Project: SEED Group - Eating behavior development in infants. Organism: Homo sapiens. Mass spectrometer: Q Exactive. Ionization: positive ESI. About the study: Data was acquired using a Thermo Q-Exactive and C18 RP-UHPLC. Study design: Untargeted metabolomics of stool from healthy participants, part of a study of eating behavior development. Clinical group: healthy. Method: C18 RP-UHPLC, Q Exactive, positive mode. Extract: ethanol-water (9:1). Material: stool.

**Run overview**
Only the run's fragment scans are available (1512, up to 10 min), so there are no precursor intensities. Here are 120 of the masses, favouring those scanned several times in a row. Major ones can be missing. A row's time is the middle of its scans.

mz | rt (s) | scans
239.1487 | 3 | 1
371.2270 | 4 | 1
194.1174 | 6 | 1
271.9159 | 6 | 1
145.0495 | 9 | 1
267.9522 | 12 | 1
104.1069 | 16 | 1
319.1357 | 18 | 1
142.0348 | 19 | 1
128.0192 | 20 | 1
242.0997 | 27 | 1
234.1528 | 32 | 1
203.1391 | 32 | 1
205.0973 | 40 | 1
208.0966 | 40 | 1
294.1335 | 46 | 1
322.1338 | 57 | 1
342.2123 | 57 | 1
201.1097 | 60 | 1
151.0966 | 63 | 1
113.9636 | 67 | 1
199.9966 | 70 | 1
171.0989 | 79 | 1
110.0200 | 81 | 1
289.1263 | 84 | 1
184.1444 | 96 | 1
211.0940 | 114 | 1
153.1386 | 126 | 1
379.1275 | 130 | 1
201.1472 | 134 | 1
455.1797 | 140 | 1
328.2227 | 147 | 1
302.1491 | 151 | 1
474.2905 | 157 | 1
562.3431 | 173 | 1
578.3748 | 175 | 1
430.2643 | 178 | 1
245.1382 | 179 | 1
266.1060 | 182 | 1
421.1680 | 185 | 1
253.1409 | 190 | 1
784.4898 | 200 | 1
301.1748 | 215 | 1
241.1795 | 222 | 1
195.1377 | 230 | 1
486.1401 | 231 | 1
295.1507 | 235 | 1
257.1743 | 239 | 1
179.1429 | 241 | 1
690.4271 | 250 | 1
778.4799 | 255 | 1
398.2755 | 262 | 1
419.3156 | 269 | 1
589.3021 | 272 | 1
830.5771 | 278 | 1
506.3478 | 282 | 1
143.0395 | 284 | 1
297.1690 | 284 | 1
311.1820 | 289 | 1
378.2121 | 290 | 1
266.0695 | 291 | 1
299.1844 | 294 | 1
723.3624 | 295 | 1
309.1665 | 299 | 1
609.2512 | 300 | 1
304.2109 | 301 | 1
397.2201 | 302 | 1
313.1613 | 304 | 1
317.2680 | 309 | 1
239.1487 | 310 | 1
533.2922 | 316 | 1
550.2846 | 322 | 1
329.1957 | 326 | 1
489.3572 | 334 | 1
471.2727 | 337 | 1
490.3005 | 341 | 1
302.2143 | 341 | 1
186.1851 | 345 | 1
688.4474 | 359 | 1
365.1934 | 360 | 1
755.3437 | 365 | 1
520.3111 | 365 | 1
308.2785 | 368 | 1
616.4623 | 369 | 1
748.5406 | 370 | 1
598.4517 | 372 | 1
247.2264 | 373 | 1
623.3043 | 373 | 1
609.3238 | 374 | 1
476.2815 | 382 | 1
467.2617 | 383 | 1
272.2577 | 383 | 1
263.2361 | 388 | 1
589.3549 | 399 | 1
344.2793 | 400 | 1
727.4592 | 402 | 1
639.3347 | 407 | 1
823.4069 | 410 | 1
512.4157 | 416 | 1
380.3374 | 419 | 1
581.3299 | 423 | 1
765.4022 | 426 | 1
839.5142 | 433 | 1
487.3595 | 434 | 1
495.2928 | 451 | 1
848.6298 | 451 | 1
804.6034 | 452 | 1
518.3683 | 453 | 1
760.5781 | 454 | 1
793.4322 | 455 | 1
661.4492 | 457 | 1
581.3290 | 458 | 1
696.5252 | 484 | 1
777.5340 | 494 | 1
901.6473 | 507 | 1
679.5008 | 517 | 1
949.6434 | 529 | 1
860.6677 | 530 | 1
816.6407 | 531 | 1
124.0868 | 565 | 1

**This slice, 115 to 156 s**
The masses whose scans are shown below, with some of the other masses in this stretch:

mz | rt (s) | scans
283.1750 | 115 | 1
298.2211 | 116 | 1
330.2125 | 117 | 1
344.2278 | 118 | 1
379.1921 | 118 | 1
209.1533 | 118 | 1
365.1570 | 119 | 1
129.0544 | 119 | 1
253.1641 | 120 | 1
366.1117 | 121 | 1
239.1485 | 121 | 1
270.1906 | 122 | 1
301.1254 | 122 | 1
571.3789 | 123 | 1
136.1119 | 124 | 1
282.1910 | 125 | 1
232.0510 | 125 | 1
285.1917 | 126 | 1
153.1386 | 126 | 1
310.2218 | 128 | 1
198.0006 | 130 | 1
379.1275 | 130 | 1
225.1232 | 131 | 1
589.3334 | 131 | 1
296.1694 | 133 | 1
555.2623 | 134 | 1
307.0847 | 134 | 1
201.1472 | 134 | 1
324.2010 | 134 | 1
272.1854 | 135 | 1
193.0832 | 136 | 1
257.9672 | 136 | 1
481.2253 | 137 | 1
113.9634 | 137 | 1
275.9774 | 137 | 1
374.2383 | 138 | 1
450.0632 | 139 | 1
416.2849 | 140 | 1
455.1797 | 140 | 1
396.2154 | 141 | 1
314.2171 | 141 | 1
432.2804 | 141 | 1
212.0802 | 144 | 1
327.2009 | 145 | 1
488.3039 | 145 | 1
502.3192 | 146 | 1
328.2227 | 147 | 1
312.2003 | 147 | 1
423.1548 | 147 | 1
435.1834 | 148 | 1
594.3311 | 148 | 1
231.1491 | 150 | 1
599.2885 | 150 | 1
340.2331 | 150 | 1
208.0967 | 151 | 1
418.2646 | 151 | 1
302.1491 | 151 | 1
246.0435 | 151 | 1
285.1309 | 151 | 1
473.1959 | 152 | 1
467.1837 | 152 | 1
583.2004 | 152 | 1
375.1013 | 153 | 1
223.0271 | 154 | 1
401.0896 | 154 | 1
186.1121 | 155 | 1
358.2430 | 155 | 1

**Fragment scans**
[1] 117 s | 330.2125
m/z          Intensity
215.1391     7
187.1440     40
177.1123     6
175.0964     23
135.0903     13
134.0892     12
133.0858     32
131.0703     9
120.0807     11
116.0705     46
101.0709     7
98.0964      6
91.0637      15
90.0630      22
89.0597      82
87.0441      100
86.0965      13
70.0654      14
Best ion formula, uncertain: C13H32NO8+. Another ion of the same compound would help confirm this.
Fragment ions:
  177.1123 = C8H17O4+
  175.0964 = C8H15O4+
  131.0703 = C6H11O3+
  120.0807 = C8H10N+
  116.0705 = C5H10NO2+
  98.0964 = C6H12N+
  89.0597 = C4H9O2+
  87.0441 = C4H7O2+
  86.0965 = C5H12N+
  70.0654 = C4H8N+

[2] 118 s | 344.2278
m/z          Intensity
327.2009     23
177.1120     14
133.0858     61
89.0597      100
[M+NH4]+ of C14H30O8: heptaethylene glycol, OCCOCCOCCOCCOCCOCCOCCO. Class: Organooxygen compounds.
Fragment ions:
  327.2009 = C14H31O8+
  177.1120 = C8H17O4+
  89.0597 = C4H9O2+
Ranked candidates for C14H30O8 [M+NH4]+:
  heptaethylene glycol, OCCOCCOCCOCCOCCOCCOCCO 0.96
  not listed 0.04

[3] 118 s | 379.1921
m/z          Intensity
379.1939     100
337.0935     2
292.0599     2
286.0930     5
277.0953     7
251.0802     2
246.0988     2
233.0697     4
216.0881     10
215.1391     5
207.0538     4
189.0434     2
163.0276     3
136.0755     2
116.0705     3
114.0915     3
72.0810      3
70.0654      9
By mass alone: 116.0705 C5H10NO2+, 114.0915 C6H12NO+, 72.0810 C4H10N+, 70.0654 C4H8N+.

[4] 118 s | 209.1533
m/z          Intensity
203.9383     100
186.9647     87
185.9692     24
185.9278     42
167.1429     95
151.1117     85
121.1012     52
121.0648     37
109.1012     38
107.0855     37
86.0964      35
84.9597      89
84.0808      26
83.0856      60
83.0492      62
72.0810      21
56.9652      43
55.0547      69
Neutral losses: C2H2O to 167.1429. By mass alone: 151.1117 C10H15O+, 121.1012 C9H13+, 121.0648 C8H9O+, 109.1012 C8H13+, 107.0855 C8H11+, 86.0964 C5H12N+, 83.0856 C6H11+, 83.0492 C5H7O+, 72.0810 C4H10N+, 55.0547 C4H7+.

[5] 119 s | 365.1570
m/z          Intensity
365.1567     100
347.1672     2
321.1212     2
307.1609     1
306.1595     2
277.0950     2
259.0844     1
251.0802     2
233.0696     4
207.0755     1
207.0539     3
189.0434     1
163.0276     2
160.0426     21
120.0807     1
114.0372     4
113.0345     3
Elutes with scan 2, and together they fit one molecule, C14H30O8, as [M+NH4]+ there and [M+K]+ here. The ion is then C14H30KO8+.

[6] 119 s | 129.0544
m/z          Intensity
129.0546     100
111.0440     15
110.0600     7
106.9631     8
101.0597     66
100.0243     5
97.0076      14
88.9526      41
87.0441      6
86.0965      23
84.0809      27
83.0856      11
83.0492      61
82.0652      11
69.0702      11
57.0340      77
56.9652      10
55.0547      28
Neutral losses: H2O to 111.0440, CO to 101.0597, CH2O2 to 83.0492, C2H2O3 to 55.0547. By mass alone: 111.0440 C6H7O2+, 101.0597 C5H9O2+, 87.0441 C4H7O2+, 83.0492 C5H7O+, 69.0702 C5H9+, 57.0340 C3H5O+, 55.0547 C4H7+.

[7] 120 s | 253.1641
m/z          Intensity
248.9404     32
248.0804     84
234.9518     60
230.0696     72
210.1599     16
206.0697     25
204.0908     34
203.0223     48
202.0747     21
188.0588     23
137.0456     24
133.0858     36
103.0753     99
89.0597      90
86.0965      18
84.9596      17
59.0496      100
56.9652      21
By mass alone: 137.0456 C5H5N4O+, 103.0753 C5H11O2+, 89.0597 C4H9O2+, 86.0965 C5H12N+, 59.0496 C3H7O+.

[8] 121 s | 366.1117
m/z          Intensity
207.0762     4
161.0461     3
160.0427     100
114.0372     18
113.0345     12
Ion C16H20N3O5S+, likely [M+H]+ of C16H19N3O5S; structure open. Class: Peptidomimetics.
Fragment ions:
  207.0762 = C10H11N2O3+
  160.0427 = C6H10NO2S+
  114.0372 = C5H8NS+
  113.0345 = C4H5N2O2+
Ranked candidates for C16H19N3O5S [M+H]+:
  amoxicillin diketopiperazine, CC1(C)SC(C2NC(=O)C(c3ccc(O)cc3)NC2=O)NC1C(=O)O 0.18
  not listed 0.82

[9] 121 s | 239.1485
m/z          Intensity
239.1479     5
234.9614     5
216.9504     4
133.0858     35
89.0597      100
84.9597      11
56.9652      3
[M+H]+ of C10H22O6, probably pentaethylene glycol, OCCOCCOCCOCCOCCO. Class: Organooxygen compounds.
Fragment ions:
  239.1479 = C10H23O6+ precursor
  89.0597 = C4H9O2+
Ranked candidates for C10H22O6 [M+H]+:
  pentaethylene glycol, OCCOCCOCCOCCOCCO 0.86
  not listed 0.14

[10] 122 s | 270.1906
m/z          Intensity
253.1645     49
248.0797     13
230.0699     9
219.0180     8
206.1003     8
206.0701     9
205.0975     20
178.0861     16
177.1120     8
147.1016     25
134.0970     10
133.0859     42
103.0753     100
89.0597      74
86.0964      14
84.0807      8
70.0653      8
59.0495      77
[M+NH4]+ of C11H24O6, probably 2,5,8,11,14-Pentaoxahexadecan-16-ol, COCCOCCOCCOCCOCCO. Class: Organooxygen compounds.
Fragment ions:
  253.1645 = C11H25O6+
  177.1120 = C8H17O4+
  147.1016 = C7H15O3+
  103.0753 = C5H11O2+
  89.0597 = C4H9O2+
  59.0495 = C3H7O+
Ranked candidates for C11H24O6 [M+NH4]+:
  2,5,8,11,14-Pentaoxahexadecan-16-ol, COCCOCCOCCOCCOCCO 0.88
  not listed 0.12

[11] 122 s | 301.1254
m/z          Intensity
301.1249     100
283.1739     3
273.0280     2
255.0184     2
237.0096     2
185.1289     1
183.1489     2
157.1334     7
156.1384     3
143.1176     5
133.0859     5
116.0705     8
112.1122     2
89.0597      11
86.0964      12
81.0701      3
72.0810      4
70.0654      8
By mass alone: 116.0705 C5H10NO2+, 112.1122 C7H14N+, 89.0597 C4H9O2+, 86.0964 C5H12N+, 81.0701 C6H9+, 72.0810 C4H10N+, 70.0654 C4H8N+.

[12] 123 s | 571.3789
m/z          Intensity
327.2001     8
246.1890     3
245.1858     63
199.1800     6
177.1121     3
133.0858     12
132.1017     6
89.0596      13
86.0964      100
By mass alone: 89.0596 C4H9O2+, 86.0964 C5H12N+. Formula candidates: C26H55N2O11+, score 0.12.

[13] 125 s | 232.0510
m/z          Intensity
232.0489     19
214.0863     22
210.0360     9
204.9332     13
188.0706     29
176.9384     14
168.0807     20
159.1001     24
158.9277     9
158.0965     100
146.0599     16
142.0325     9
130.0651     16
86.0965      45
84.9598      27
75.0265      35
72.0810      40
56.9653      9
By mass alone: 130.0651 C9H8N+.

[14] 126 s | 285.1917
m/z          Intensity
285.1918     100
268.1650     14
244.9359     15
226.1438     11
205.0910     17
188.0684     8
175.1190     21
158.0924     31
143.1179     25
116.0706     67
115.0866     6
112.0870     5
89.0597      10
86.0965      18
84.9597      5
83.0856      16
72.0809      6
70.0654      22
Ion C13H25N4O3+, likely [M+H]+ of C13H24N4O3; structure open. Class: Carboxylic acids and derivatives.
Fragment ions:
  285.1918 = C13H25N4O3+ precursor
  268.1650 = C13H22N3O3+
  226.1438 = C12H20NO3+
  175.1190 = C6H15N4O2+
  158.0924 = C6H12N3O2+
  143.1179 = C7H15N2O+
  116.0706 = C5H10NO2+
  115.0866 = C5H11N2O+
  112.0870 = C5H10N3+
  86.0965 = C5H12N+
  83.0856 = C6H11+
  72.0809 = C4H10N+
  70.0654 = C4H8N+
Ranked candidates for C13H24N4O3 [M+H]+:
  NC(N)=NCCCC(NC(=O)C1CCCCC1)C(=O)O 0.20
  CCCCC=CC(=O)NC(CCCNC(=N)N)C(=O)O (in silico) 0.09
  not listed 0.71

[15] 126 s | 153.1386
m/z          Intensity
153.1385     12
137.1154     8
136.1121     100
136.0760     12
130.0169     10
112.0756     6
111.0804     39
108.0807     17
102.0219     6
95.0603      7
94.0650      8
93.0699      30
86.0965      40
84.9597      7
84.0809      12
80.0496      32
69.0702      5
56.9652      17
Composition C9H17N2+; not identified further.
Fragment ions:
  153.1385 = C9H17N2+ precursor
  136.1121 = C9H14N+
  108.0807 = C7H10N+
  95.0603 = C5H7N2+
  94.0650 = C6H8N+
  93.0699 = C7H9+
  86.0965 = C5H12N+
  84.0809 = C5H10N+
  80.0496 = C5H6N+
  69.0702 = C5H9+

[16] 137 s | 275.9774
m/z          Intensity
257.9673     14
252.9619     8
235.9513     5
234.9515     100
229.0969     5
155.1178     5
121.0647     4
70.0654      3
Reads as inorganic or metal-containing ion.

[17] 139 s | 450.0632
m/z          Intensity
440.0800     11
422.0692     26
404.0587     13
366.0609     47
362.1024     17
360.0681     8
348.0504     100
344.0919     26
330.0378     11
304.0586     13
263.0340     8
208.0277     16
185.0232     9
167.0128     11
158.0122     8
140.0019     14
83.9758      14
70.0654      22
Neutral losses: CO to 422.0692, CH2O2 to 404.0587. Formula candidates: C15H20N3O9S2+, score 0.81; C23H16NO7S+, score 0.17. The first would be C15H19N3O9S2 as [M+H]+. Under C15H20N3O9S2+: fragments: 422.0692 C14H20N3O8S2+, 404.0587 C14H18N3O7S2+, 366.0609 C11H16N3O9S+, 362.1024 C13H20N3O7S+, 360.0681 C13H18N3O5S2+, 348.0504 C11H14N3O8S+, 344.0919 C13H18N3O6S+, 330.0378 C11H12N3O7S+, 263.0340 C8H11N2O6S+, 208.0277 C6H10NO5S+, 158.0122 C2H8NO5S+, 140.0019 C2H6NO4S+, 70.0654 C4H8N+.

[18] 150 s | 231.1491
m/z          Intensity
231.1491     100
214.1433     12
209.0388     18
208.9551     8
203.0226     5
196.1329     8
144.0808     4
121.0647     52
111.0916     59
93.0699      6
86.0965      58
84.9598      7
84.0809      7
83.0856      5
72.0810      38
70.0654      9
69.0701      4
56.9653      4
Composition C14H19N2O+; not identified further.
Fragment ions:
  231.1491 = C14H19N2O+ precursor
  144.0808 = C10H10N+
  121.0647 = C8H9O+
  111.0916 = C6H11N2+
  93.0699 = C7H9+
  86.0965 = C5H12N+
  84.0809 = C5H10N+
  83.0856 = C6H11+
  72.0810 = C4H10N+
  70.0654 = C4H8N+
  69.0701 = C5H9+

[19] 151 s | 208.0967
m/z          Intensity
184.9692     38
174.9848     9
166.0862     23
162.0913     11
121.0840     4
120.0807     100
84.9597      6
[M+H]+ of C11H13NO3, probably N-acetylphenylalanine, CC(=O)NC(Cc1ccccc1)C(=O)O. Class: Carboxylic acids and derivatives.
Fragment ions:
  166.0862 = C9H12NO2+
  162.0913 = C10H12NO+
  120.0807 = C8H10N+ phenylalanine immonium
Ranked candidates for C11H13NO3 [M+H]+:
  N-acetylphenylalanine, CC(=O)NC(Cc1ccccc1)C(=O)O 0.88
  not listed 0.12

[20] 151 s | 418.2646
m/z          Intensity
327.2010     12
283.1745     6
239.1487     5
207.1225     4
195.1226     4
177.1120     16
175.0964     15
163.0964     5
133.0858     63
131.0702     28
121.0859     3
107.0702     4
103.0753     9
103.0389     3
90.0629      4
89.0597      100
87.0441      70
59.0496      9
Ion C17H40NO10+, likely [M+NH4]+ of C17H36O10; structure open.
Fragment ions:
  327.2010 = C14H31O8+
  283.1745 = C12H27O7+
  239.1487 = C10H23O6+
  177.1120 = C8H17O4+
  175.0964 = C8H15O4+
  163.0964 = C7H15O4+
  131.0702 = C6H11O3+
  103.0753 = C5H11O2+
  89.0597 = C4H9O2+
  87.0441 = C4H7O2+
  59.0496 = C3H7O+

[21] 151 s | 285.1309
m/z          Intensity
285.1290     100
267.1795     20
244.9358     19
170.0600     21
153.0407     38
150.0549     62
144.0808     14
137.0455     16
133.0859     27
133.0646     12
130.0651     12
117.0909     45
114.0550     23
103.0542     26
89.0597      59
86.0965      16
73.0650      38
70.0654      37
By mass alone: 144.0808 C10H10N+, 130.0651 C9H8N+, 117.0909 C6H13O2+, 114.0550 C5H8NO2+, 103.0542 C8H7+, 89.0597 C4H9O2+, 86.0965 C5H12N+, 73.0650 C4H9O+, 70.0654 C4H8N+.

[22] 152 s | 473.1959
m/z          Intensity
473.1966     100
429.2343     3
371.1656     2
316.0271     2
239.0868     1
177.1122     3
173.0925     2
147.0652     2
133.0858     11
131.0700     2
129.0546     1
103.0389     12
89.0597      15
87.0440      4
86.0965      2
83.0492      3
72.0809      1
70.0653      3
By mass alone: 129.0546 C6H9O3+, 103.0389 C4H7O3+, 89.0597 C4H9O2+, 87.0440 C4H7O2+, 86.0965 C5H12N+, 83.0492 C5H7O+, 72.0809 C4H10N+, 70.0653 C4H8N+. Formula candidates: C17H33N2O13+, score 0.09.

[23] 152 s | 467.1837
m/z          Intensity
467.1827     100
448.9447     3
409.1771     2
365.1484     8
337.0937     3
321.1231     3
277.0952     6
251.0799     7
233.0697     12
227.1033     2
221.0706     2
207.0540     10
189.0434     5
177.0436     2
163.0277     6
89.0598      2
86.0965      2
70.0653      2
By mass alone: 89.0598 C4H9O2+, 86.0965 C5H12N+, 70.0653 C4H8N+.

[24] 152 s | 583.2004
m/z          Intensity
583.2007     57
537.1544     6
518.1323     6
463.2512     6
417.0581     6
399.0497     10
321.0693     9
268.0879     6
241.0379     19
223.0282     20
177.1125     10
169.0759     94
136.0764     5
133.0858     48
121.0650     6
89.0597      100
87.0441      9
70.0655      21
By mass alone: 136.0764 C8H10NO+, 121.0650 C8H9O+, 89.0597 C4H9O2+, 87.0441 C4H7O2+, 70.0655 C4H8N+.

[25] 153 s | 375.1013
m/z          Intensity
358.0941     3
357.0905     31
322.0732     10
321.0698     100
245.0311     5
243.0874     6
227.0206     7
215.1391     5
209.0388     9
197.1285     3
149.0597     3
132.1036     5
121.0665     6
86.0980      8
Neutral losses: H2O to 357.0905, 3 H2O to 321.0698.

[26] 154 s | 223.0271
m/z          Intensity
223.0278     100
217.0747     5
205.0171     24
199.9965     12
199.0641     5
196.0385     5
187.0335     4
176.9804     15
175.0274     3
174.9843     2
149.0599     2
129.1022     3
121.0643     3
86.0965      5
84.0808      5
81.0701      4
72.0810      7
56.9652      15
Neutral losses: H2O to 205.0171. By mass alone: 81.0701 C6H9+.

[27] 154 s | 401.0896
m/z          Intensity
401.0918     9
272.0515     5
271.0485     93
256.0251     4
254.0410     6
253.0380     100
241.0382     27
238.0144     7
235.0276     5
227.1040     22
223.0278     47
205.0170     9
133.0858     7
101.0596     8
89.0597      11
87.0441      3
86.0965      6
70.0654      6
By mass alone: 101.0596 C5H9O2+, 89.0597 C4H9O2+, 86.0965 C5H12N+, 70.0654 C4H8N+. Formula candidates: C11H22N4O8PS+, score 0.13.

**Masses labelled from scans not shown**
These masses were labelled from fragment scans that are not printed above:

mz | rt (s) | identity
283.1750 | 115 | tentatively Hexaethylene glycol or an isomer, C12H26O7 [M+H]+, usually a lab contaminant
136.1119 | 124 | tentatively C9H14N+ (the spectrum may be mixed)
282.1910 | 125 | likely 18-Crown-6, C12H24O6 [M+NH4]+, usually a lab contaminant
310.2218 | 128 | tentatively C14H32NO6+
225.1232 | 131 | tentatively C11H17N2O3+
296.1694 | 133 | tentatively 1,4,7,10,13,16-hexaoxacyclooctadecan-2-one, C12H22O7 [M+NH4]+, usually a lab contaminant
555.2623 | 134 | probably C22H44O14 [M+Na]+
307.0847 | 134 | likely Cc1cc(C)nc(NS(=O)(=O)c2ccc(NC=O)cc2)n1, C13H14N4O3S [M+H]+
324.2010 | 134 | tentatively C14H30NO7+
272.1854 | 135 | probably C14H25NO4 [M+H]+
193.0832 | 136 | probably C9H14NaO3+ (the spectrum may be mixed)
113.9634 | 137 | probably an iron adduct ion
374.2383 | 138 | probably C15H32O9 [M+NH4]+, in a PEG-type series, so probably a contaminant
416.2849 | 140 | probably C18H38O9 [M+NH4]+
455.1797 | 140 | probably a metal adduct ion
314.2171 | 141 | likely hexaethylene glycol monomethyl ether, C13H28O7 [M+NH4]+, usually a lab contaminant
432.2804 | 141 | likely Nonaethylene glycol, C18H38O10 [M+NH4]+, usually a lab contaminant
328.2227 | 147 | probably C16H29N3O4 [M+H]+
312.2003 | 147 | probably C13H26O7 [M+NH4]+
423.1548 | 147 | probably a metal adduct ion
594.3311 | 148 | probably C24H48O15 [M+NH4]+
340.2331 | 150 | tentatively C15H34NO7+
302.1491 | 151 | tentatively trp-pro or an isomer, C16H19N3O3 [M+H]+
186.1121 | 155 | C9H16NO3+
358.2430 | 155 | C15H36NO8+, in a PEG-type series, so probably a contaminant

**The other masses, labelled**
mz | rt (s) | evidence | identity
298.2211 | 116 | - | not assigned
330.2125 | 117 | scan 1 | tentatively C13H32NO8+
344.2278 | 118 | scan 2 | heptaethylene glycol, C14H30O8 [M+NH4]+, usually a lab contaminant
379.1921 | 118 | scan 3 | not assigned
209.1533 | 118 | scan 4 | not assigned
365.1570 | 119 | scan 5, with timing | probably [M+K]+ of the molecule that gives 344.2278 (heptaethylene glycol), usually a lab contaminant
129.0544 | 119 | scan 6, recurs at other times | not assigned (perhaps background, or a peak's tail)
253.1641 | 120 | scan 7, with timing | probably [M+H]+ of the molecule that gives 270.1906 (likely 2,5,8,11,14-Pentaoxahexadecan-16-ol), usually a lab contaminant
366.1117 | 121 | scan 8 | probably C16H19N3O5S [M+H]+
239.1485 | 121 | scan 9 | likely pentaethylene glycol, C10H22O6 [M+H]+, usually a lab contaminant
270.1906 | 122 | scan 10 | likely 2,5,8,11,14-Pentaoxahexadecan-16-ol, C11H24O6 [M+NH4]+, usually a lab contaminant
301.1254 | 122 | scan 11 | not assigned
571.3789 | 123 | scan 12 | not assigned
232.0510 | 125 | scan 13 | not assigned
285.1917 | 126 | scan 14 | probably C13H24N4O3 [M+H]+
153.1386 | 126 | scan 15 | C9H17N2+
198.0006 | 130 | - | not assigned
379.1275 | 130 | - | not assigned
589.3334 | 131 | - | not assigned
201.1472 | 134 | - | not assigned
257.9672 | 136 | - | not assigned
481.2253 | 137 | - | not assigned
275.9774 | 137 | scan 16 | probably an inorganic or metal-containing ion
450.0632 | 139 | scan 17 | not assigned
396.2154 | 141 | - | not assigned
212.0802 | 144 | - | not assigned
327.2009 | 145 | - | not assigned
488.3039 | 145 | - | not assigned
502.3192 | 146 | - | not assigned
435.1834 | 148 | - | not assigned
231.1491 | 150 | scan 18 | C14H19N2O+
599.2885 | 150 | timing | probably [M+Na]+ of the molecule that gives 594.3311 (C24H48O15)
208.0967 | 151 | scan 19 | likely N-acetylphenylalanine, C11H13NO3 [M+H]+
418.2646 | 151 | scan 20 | probably C17H36O10 [M+NH4]+, in a PEG-type series, so probably a contaminant
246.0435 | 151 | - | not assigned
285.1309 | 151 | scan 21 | not assigned
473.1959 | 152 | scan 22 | not assigned
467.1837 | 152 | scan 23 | not assigned
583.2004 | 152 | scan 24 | not assigned
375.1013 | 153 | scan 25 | not assigned
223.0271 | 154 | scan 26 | not assigned
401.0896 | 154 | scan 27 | not assigned

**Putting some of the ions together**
- At 118 s, 2 masses probably come from one molecule, heptaethylene glycol (C14H30O8), usually a lab contaminant: 344.2278 [M+NH4]+ and 365.1570 [M+K]+.
- At 122 s, 2 masses probably come from one molecule, likely 2,5,8,11,14-Pentaoxahexadecan-16-ol (C11H24O6), usually a lab contaminant: 270.1906 [M+NH4]+ and 253.1641 [M+H]+.
- At 148 s, 2 masses probably come from one molecule, C24H48O15: 594.3311 [M+NH4]+ and 599.2885 [M+Na]+.